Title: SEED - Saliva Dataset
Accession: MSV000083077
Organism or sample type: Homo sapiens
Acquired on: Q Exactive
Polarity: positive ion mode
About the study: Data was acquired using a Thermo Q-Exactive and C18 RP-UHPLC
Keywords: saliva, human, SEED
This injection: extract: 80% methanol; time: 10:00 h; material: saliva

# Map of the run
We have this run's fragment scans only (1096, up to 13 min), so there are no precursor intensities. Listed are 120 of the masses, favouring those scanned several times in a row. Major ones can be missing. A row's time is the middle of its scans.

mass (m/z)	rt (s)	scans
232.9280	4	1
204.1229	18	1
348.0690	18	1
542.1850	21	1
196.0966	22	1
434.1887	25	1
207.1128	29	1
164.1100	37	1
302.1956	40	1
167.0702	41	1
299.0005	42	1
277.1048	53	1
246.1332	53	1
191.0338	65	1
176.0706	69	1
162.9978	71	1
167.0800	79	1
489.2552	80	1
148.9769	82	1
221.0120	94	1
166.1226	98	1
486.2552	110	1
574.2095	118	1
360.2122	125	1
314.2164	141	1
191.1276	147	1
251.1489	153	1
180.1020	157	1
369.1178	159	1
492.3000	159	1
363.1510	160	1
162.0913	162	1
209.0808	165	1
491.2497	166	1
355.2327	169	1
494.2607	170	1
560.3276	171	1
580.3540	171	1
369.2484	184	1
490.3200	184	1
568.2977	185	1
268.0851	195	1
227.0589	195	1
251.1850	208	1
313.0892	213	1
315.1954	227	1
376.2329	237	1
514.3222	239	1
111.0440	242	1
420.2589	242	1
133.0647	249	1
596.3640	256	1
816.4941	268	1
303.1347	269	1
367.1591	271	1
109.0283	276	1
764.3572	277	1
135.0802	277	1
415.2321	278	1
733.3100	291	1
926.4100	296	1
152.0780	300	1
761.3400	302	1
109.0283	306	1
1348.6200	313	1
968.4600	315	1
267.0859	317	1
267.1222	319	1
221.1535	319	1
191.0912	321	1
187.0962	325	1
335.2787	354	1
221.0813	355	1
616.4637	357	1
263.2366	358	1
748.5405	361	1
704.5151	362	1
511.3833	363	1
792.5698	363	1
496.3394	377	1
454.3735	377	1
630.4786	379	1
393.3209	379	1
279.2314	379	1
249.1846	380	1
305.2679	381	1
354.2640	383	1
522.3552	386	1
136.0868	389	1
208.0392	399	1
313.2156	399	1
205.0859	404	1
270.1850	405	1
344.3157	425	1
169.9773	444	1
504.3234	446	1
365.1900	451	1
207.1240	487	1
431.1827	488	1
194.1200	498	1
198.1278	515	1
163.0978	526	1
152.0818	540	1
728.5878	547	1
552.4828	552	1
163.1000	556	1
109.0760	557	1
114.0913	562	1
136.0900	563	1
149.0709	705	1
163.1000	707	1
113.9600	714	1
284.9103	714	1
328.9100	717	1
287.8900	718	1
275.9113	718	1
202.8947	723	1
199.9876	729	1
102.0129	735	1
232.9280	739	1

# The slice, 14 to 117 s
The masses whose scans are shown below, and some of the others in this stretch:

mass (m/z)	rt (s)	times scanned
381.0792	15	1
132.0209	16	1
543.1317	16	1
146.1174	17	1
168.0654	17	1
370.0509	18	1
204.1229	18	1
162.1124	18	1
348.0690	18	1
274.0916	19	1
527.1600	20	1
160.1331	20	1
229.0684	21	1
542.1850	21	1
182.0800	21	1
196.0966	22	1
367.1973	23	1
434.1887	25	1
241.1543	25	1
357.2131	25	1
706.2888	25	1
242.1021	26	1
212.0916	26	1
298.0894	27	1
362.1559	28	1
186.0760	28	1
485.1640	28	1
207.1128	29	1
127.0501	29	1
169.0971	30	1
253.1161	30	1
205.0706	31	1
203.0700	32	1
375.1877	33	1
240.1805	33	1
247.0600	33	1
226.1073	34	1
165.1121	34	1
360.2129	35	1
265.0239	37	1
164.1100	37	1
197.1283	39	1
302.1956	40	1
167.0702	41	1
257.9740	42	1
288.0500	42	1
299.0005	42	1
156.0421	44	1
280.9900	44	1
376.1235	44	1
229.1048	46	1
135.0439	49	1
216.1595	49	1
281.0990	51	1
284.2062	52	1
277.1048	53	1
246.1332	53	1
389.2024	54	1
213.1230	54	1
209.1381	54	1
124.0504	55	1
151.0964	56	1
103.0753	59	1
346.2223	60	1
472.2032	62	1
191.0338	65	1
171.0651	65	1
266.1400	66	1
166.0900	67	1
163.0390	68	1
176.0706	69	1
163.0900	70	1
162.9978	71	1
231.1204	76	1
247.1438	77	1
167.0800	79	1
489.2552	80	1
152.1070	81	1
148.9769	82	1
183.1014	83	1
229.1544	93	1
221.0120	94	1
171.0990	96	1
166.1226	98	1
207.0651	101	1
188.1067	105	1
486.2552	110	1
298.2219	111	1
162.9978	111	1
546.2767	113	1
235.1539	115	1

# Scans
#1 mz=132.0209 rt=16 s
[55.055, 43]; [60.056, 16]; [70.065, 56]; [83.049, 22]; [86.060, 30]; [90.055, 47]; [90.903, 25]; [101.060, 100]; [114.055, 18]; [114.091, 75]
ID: By mass alone: 83.049 C5H7O+, 55.055 C4H7+. Formula: undetermined. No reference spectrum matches.

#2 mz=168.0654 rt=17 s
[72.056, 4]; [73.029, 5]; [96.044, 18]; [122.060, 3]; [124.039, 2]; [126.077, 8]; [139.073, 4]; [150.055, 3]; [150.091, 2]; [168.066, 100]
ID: Composition C8H10NO3+; not identified further.
Possible structures for C8H10NO3 [M]+ (probability):
3-(3-hydroxypyridin-1-ium-1-yl)propanoate, O=C(O)CC[n+]1cccc(O)c1, p=0.43
other, p=0.57

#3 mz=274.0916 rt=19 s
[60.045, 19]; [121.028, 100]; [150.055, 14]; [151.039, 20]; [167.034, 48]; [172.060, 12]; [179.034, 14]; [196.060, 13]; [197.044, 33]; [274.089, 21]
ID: [M+H-2H2O]+, C11H19NO9, CC(=O)NC1C(O)CC(O)(C(=O)O)OC1C(O)C(O)CO, N-acetylneuraminate [level 2]. Belongs to Organic oxygen compounds > Organooxygen compounds.

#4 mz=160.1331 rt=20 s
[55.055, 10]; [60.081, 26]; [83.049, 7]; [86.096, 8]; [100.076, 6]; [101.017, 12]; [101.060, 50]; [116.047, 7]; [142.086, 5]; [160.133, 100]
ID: Composition C8H18NO2+; not identified further.

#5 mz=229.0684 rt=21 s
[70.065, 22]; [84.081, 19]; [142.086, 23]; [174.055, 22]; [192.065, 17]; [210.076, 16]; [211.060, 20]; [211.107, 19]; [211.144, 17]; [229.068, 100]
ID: By mass alone: 70.065 C4H8N+. Often a marker: 70.065 (proline immonium); isomers are possible. Formula: undetermined. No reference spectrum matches.

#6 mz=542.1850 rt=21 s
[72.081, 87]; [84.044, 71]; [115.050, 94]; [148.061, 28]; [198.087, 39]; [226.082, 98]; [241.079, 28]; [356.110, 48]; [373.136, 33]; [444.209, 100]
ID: Losses from the precursor: H3PO4 to 444.209. By mass alone: 148.061 C5H10NO4+, 115.050 C4H7N2O2+, 84.044 C4H6NO+, 72.081 C4H10N+. Often a marker: 84.044 (glutamate or glutamine fragment); isomers are possible. Formula: undetermined. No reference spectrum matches.

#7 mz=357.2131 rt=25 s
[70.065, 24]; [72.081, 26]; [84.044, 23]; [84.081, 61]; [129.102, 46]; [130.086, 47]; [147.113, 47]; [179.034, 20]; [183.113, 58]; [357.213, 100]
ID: Ion C16H29N4O5+, likely [M+H]+ of C16H28N4O5; structure open. Class: Polypeptides.
Possible structures for C16H28N4O5 [M+H]+ (probability):
PyroGlu-Val-Lys, CC(C)C(NC(=O)C1CCC(=O)N1)C(=O)NC(CCCCN)C(=O)O, p=0.47
other, p=0.53

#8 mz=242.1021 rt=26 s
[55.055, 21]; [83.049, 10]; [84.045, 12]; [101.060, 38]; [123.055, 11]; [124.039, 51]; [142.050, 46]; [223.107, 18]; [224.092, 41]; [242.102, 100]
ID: Ion C11H16NO5+, likely [M+H]+ of C11H15NO5; structure open.

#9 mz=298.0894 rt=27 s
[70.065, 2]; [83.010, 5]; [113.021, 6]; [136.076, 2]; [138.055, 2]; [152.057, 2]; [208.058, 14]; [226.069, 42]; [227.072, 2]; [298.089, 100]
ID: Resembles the [M+Na]+ spectrum of N-Acetylmuramic Acid (CC(=O)NC1C(O)OC(CO)C(O)C1OC(C)C(=O)O, m/z 316.1003); the precursor differs by -H2O. Ion formula C11H17NNaO7+. Treat the relationship as a lead only.

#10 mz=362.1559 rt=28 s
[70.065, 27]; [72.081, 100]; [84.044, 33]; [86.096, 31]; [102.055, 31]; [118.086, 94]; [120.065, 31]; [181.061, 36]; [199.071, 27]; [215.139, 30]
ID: Ion C14H24N3O8+, likely [M+H]+ of C14H23N3O8; structure open.

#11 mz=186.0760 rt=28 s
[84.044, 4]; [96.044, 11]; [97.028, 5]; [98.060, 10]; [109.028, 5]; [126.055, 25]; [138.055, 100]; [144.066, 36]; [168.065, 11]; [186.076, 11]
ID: Composition C8H12NO4+; not identified further. Class: Organooxygen compounds.

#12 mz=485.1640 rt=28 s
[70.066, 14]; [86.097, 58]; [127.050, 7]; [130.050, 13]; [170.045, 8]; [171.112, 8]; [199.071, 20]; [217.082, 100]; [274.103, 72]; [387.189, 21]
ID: Losses from the precursor: H3PO4 to 387.189. By mass alone: 170.045 C7H8NO4+, 130.050 C5H8NO3+, 127.050 C5H7N2O2+, 86.097 C5H12N+, 70.066 C4H8N+. Often a marker: 86.097 (leucine or isoleucine immonium); isomers are possible. Formula: undetermined. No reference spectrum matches.

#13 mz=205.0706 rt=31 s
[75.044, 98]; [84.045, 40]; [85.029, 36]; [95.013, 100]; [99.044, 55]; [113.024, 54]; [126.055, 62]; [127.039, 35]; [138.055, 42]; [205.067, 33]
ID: Composition C8H13O6+; not identified further.

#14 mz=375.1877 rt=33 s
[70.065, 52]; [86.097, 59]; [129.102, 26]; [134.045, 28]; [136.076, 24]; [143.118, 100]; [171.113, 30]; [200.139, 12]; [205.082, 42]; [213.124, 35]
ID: Ion C15H27N4O7+, likely [M+H]+ of C15H26N4O7; structure open.
Possible structures for C15H26N4O7 [M+H]+ (probability):
CCC(C)C(NC(=O)CN)C(=O)NC(C)C(=O)NC(CC(=O)O)C(=O)O (in silico), p=0.10
other, p=0.90

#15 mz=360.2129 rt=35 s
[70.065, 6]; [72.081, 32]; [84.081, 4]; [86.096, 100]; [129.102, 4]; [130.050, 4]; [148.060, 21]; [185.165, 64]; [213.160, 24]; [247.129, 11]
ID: Ion C16H30N3O6+, likely [M+H]+ of C16H29N3O6; structure open. Class: Polypeptides.
Possible structures for C16H29N3O6 [M+H]+ (probability):
Leu-Val-Glu, CC(C)CC(N)C(=O)NC(C(=O)NC(CCC(=O)O)C(=O)O)C(C)C, p=0.18
Ile-Val-Glu, CCC(C)C(N)C(=O)NC(C(=O)NC(CCC(=O)O)C(=O)O)C(C)C, p=0.09
Val-Leu-Glu, CC(C)CC(NC(=O)C(N)C(C)C)C(=O)NC(CCC(=O)O)C(=O)O, p=0.04
other, p=0.69

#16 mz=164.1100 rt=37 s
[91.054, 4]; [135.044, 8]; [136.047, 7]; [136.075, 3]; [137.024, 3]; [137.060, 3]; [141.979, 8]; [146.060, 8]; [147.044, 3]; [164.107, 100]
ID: Formula: undetermined. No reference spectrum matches.

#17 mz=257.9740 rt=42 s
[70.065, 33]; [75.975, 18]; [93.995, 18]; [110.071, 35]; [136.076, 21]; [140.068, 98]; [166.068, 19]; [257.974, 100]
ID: Formula: undetermined. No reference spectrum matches.

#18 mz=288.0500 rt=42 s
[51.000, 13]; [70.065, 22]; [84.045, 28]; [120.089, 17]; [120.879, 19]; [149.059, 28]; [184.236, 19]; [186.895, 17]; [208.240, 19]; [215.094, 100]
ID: By mass alone: 84.045 C4H6NO+, 70.065 C4H8N+. Often a marker: 84.045 (glutamate or glutamine fragment), 70.065 (proline immonium); isomers are possible. Formula: undetermined. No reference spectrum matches.

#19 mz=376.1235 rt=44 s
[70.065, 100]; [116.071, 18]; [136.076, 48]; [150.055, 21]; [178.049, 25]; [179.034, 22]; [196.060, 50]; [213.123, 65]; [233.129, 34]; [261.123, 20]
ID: Composition C15H22NO10+; not identified further.

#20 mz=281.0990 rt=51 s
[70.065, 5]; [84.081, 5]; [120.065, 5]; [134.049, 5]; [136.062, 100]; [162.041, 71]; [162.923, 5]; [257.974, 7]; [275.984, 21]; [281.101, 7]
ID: Ion C10H13N6O4+, likely [M+H]+ of C10H12N6O4; structure open.
Possible structures for C10H12N6O4 [M+H]+ (probability):
3-hydroxy-2-(7H-purin-6-ylcarbamoylamino)butanoic acid, CC(O)C(NC(=O)Nc1ncnc2nc[nH]c12)C(=O)O, p=0.54
other, p=0.46

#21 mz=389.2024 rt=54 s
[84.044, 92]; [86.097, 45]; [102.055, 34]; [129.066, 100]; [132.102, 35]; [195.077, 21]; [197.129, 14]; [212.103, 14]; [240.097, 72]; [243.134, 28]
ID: Ion C16H29N4O7+, likely [M+H]+ of C16H28N4O7; structure open.

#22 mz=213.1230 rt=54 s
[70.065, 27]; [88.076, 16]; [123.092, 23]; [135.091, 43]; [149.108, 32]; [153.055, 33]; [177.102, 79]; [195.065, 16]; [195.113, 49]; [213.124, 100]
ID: Composition C10H17N2O3+; not identified further. Class: Diazines.

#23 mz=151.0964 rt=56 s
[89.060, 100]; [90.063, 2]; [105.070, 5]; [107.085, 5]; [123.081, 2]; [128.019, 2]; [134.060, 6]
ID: Ion C6H15O4+, likely [M+H]+ of C6H14O4; structure open.
Possible structures for C6H14O4 [M+H]+ (probability):
Triethylene glycol, OCCOCCOCCO, p=0.61
other, p=0.39

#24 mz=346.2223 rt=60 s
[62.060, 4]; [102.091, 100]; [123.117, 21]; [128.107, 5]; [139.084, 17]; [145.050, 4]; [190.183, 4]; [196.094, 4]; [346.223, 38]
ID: Ion C17H32NO6+, likely [M+H]+ of C17H31NO6; structure open.
Possible structures for C17H31NO6 [M+H]+ (probability):
CC1(C)CC(OC(=O)CCC(=O)OCCO)CC(C)(C)N1CCO (in silico), p=0.16
CC1(C)CC(OCCOC(=O)CCC(=O)O)CC(C)(C)N1CCO (in silico), p=0.05
other, p=0.79

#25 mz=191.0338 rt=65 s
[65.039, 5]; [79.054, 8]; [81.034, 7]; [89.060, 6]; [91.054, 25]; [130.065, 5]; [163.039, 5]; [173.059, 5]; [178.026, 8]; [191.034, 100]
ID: Composition C10H7O4+; not identified further.

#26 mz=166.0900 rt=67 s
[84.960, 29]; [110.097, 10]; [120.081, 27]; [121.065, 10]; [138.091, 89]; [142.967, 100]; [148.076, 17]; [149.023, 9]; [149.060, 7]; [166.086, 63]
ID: Formula: undetermined. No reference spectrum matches.

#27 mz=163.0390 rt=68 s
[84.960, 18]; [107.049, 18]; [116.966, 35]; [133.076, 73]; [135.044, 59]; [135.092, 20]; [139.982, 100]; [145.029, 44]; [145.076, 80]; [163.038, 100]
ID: Losses from the precursor: H2O to 145.029, CO to 135.044. Composition C9H7O3+; not identified further.

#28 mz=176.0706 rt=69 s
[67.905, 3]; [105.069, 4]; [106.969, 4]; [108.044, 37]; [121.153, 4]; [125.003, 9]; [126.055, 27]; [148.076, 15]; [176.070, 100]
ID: Composition C10H10NO2+; not identified further.

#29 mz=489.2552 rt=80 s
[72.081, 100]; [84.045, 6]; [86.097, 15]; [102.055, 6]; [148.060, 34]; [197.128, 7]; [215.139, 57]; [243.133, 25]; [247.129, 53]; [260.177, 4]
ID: Ion C21H37N4O9+, likely [M+H]+ of C21H36N4O9; structure open. Class: Polypeptides.
Possible structures for C21H36N4O9 [M+H]+ (probability):
CC(C)CC(NC(=O)C(N)CCC(=O)O)C(=O)NC(C(=O)NC(CCC(=O)O)C(=O)O)C(C)C (in silico), p=0.06
CCC(C)C(NC(=O)C(N)CCC(=O)O)C(=O)NC(C(=O)NC(CCC(=O)O)C(=O)O)C(C)C (in silico), p=0.04
other, p=0.90

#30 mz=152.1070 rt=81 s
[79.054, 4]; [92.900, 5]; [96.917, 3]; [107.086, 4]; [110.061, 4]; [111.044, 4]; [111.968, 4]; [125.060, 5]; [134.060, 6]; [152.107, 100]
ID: Losses from the precursor: C3H6 to 110.061, CH3NO to 107.086. Ion formula probably C9H14NO+.

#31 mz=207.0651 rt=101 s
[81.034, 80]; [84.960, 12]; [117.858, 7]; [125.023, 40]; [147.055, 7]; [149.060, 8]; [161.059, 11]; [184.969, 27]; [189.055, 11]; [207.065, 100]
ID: Losses from the precursor: H2O to 189.055, CH2O2 to 161.059. Ion C11H11O4+, likely [M+H]+ of C11H10O4; structure open.

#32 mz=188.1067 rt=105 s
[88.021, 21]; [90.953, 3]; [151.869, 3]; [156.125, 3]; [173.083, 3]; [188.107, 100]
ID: Ion formula probably C12H14NO+. This scan alone may not settle the call.

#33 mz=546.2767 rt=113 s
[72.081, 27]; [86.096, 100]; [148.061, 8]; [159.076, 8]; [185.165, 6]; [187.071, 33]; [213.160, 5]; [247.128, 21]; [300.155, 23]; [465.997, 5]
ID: Ion C23H40N5O10+, likely [M+H]+ of C23H39N5O10; structure open. Class: Carboxylic acids and derivatives.
Possible structures for C23H39N5O10 [M+H]+ (probability):
CCC(C)C(NC(=O)C(CCC(=O)O)NC(=O)CN)C(=O)NC(C(=O)NC(CCC(=O)O)C(=O)O)C(C)C (in silico), p=0.13
other, p=0.87

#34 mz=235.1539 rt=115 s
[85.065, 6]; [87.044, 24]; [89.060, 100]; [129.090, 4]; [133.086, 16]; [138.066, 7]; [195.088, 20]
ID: Ion C11H23O5+, likely [M+H]+ of C11H22O5; structure open. Class: Organooxygen compounds.
Possible structures for C11H22O5 [M+H]+ (probability):
2-[2-[2-(2-prop-2-enoxyethoxy)ethoxy]ethoxy]ethanol, C=CCOCCOCCOCCOCCO, p=0.38
2-[2-[2-(2-prop-1-en-2-yloxyethoxy)ethoxy]ethoxy]ethanol, C=C(C)OCCOCCOCCOCCO, p=0.12
other, p=0.50

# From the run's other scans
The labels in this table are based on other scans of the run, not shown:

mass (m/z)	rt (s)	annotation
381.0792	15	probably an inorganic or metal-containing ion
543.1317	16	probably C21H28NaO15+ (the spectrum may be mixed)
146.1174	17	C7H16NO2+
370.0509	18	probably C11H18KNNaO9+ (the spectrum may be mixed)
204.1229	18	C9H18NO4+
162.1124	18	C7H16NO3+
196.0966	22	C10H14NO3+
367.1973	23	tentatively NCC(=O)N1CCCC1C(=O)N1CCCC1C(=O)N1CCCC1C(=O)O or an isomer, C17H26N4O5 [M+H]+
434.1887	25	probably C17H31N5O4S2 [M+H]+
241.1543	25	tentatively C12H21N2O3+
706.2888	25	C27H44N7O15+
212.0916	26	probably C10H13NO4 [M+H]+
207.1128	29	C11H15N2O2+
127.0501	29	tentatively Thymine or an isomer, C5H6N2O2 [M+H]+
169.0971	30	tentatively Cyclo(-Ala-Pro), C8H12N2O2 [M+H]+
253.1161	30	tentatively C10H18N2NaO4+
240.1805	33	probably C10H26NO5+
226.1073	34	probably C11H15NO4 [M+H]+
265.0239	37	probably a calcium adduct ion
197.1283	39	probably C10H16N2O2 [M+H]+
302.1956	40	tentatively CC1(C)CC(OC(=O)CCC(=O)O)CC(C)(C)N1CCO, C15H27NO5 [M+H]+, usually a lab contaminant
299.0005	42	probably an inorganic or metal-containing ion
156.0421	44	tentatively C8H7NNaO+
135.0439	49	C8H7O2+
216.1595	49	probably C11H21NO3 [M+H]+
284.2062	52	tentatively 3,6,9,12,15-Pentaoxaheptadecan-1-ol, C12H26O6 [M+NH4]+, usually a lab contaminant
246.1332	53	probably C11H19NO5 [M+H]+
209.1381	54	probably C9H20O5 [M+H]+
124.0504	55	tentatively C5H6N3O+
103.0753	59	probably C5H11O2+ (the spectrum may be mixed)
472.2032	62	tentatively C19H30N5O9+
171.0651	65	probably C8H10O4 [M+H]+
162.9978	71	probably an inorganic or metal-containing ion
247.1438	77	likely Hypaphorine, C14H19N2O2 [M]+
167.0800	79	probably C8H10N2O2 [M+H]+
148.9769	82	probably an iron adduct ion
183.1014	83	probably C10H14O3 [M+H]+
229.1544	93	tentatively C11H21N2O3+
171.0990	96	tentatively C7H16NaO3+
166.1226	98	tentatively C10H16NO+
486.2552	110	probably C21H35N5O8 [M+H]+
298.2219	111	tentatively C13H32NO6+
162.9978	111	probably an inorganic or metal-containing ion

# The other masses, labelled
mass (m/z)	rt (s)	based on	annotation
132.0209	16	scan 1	unknown
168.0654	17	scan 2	C8H10NO3+
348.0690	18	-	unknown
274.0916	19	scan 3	putatively N-acetylneuraminate, C11H19NO9 [M+H-2H2O]+
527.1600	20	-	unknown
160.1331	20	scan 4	C8H18NO2+
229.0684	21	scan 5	unknown
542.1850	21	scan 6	unknown
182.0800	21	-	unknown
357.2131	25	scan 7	probably C16H28N4O5 [M+H]+
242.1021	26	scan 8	probably C11H15NO5 [M+H]+
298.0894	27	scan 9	C11H17NNaO7+
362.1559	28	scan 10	probably C14H23N3O8 [M+H]+
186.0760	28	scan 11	C8H12NO4+
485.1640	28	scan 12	unknown
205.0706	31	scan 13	C8H13O6+
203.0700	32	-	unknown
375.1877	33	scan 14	probably C15H26N4O7 [M+H]+
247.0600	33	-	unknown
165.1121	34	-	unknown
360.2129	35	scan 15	probably C16H29N3O6 [M+H]+
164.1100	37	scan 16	unknown
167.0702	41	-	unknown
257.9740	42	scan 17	unknown
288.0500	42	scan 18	unknown
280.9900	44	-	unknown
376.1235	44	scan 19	C15H22NO10+
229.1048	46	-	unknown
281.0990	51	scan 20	probably C10H12N6O4 [M+H]+
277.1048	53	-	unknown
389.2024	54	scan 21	probably C16H28N4O7 [M+H]+
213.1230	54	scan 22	C10H17N2O3+
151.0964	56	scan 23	probably C6H14O4 [M+H]+
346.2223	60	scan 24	probably C17H31NO6 [M+H]+
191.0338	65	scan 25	C10H7O4+
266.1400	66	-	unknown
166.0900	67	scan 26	unknown
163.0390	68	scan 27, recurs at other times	probably C9H7O3+ (perhaps background, or a peak's tail)
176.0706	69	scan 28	C10H10NO2+
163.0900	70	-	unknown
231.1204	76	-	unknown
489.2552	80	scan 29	probably C21H36N4O9 [M+H]+
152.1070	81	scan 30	tentatively C9H14NO+
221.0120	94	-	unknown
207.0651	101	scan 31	probably C11H10O4 [M+H]+
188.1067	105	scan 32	tentatively C12H14NO+
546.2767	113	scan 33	probably C23H39N5O10 [M+H]+
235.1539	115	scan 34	probably C11H22O5 [M+H]+